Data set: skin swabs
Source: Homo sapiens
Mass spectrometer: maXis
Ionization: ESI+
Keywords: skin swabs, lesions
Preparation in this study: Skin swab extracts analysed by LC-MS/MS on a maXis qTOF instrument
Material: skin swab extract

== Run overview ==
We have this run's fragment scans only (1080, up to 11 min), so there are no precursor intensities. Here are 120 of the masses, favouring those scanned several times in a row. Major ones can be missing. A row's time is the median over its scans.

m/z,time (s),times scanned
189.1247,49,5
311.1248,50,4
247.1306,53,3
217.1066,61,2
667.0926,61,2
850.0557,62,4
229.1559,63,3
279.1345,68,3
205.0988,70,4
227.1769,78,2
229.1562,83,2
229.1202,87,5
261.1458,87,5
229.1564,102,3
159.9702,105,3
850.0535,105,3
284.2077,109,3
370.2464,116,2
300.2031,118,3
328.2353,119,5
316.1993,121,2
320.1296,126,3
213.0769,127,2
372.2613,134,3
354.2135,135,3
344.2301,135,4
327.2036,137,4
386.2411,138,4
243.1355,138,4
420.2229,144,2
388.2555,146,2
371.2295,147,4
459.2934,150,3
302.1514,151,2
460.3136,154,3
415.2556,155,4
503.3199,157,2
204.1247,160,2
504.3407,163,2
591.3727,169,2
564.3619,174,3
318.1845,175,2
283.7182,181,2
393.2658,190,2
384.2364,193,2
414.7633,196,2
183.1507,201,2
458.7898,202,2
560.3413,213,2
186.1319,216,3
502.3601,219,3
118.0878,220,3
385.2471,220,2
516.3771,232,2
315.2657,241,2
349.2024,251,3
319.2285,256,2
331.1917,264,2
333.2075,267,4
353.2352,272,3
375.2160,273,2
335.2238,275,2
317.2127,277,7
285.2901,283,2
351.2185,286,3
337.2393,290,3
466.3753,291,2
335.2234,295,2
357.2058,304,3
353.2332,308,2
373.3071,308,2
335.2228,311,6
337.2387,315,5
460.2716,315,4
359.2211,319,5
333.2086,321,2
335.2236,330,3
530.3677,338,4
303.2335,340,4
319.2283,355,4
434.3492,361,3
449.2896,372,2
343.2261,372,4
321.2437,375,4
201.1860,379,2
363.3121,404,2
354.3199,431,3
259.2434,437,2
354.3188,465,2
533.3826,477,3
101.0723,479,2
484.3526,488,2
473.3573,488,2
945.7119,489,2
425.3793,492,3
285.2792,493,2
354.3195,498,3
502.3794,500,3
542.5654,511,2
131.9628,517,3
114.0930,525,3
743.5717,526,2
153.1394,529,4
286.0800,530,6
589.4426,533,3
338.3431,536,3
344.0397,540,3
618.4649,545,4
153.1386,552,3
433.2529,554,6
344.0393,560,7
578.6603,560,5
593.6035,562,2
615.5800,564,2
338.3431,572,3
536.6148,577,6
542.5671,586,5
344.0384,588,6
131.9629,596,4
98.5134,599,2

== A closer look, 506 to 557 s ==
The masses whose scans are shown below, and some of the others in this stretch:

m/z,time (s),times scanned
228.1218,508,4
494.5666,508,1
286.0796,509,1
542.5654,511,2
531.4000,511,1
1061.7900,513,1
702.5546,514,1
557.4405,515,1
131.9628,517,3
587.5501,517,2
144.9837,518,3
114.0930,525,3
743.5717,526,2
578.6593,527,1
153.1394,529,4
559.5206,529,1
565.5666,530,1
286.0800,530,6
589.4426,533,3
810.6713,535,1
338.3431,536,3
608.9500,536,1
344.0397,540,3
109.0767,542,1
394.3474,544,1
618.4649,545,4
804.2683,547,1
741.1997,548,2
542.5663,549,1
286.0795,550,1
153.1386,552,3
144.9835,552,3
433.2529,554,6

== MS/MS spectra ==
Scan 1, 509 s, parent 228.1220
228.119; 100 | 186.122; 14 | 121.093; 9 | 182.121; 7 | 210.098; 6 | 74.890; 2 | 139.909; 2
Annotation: Ion formula C9H19NNaO4+; adduct and structure open. This ion alone may not settle the call.

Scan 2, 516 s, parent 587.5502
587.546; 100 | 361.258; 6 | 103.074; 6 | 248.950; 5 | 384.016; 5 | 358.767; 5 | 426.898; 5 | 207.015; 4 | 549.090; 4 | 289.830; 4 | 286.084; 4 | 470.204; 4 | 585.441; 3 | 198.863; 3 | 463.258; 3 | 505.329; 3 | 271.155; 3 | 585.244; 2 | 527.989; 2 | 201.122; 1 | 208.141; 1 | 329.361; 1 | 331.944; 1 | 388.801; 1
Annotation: Ion formula C36H72N2NaO2+; adduct and structure open. This ion alone may not settle the call.

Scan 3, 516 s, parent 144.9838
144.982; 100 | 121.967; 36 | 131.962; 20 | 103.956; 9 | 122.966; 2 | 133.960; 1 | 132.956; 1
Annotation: Probably not a sample metabolite as such: chromium adduct ion, CrC2H7NO3+. (p = 0.86)

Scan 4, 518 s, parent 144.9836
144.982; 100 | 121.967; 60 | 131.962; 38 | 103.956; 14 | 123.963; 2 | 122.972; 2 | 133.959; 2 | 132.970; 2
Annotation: Best ion formula, uncertain: C5H2N2NaS+. This scan alone may not settle the call. Much of the strong signal is not assigned to this ion.

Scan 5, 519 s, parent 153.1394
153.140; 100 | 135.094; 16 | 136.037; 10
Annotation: Best ion formula, uncertain: C9H17N2+. This scan alone may not settle the call.

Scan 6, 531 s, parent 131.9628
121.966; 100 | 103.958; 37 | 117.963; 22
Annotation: Likely inorganic or metal-containing ion. (p = 0.80)

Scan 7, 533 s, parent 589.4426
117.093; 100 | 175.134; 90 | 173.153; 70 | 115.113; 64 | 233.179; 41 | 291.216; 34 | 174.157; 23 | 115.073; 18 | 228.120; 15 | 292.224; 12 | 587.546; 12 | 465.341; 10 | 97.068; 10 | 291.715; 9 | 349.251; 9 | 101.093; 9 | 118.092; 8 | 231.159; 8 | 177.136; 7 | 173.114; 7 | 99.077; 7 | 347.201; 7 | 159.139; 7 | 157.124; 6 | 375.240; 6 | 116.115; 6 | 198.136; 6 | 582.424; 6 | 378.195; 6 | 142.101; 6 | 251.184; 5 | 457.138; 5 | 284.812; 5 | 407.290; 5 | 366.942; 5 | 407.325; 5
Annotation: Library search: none. Formula: undetermined. By mass alone: 117.093 C6H13O2+, 115.113 C7H15O+.

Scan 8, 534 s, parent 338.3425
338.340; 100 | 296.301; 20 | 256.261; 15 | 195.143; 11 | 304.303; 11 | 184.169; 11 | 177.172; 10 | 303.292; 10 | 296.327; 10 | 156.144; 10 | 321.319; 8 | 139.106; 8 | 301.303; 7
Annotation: Best ion formula, uncertain: C22H44NO+. This scan alone may not settle the call.

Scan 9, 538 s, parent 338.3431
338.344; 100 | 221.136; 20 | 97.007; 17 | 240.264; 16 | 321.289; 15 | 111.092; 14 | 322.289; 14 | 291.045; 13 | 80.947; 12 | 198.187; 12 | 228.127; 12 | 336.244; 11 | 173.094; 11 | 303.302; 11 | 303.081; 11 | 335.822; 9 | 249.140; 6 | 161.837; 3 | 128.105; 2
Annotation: Best ion formula, uncertain: C22H44NO+. This scan alone may not settle the call. Much of the strong signal is not assigned to this ion.

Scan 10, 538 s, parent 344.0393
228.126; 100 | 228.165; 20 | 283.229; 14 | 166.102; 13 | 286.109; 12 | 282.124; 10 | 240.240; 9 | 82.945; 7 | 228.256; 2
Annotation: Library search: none. Tentative formulas, best first: C14H16Cl2N3OS+, score 0.22.

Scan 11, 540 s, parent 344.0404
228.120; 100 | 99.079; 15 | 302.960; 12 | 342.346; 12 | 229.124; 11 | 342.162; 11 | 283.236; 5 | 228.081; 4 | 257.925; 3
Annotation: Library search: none. Tentative formulas, best first: C18H16BrFN+, score 0.16.

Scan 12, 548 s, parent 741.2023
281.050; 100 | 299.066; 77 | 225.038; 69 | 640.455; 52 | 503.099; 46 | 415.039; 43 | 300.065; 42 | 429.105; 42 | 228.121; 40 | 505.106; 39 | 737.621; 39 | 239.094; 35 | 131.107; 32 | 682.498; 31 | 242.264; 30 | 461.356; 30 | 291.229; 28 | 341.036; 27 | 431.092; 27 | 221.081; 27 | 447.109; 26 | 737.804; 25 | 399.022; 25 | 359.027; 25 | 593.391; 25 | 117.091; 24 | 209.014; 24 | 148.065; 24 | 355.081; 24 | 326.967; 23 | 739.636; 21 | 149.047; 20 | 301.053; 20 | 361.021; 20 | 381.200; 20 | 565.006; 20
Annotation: Likely siloxane background ion. This scan alone may not settle the call. (p = 0.53)

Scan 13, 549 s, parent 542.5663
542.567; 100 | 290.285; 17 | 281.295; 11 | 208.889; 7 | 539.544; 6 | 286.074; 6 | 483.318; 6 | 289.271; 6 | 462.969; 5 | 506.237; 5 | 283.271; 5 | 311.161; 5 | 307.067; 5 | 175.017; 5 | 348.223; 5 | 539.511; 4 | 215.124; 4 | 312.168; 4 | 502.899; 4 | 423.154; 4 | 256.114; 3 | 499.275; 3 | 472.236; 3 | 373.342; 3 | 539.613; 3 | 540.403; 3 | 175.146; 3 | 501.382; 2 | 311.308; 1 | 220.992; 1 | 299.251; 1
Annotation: Best ion formula, uncertain: C38H72N+.

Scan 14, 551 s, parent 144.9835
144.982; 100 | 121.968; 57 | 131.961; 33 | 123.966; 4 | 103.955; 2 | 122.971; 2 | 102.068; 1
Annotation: Best ion formula, uncertain: C5H2N2NaS+. This scan alone may not settle the call.

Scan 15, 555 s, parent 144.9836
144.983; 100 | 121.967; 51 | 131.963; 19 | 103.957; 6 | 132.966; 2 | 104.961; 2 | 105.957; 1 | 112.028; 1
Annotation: Probably not a sample metabolite as such: iron adduct ion, FeC3H7NO2+. This scan alone may not settle the call. (p = 0.86)

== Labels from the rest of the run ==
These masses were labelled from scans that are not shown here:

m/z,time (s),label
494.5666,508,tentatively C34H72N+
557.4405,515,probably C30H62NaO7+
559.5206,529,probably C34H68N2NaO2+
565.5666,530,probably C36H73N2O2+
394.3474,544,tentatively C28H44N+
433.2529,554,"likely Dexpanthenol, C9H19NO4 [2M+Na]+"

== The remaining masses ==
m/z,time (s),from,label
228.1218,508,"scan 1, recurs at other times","probably C9H19NNaO4+ (perhaps background, or a peak's tail)"
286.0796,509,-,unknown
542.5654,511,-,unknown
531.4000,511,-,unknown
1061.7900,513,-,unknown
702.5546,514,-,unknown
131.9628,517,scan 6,probably an inorganic or metal-containing ion
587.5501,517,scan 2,probably C36H72N2NaO2+
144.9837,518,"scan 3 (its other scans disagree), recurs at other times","probably a chromium adduct ion (perhaps background, or a peak's tail)"
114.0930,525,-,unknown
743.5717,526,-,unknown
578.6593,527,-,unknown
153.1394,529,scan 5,tentatively C9H17N2+
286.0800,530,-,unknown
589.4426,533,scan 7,unknown
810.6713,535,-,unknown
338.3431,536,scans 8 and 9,tentatively C22H44NO+
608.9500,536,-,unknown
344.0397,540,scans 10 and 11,unknown
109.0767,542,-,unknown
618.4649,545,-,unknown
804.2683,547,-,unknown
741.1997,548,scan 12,probably a siloxane background ion
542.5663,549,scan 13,tentatively C38H72N+
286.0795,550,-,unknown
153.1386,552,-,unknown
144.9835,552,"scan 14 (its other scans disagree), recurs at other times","tentatively C5H2N2NaS+ (perhaps background, or a peak's tail)"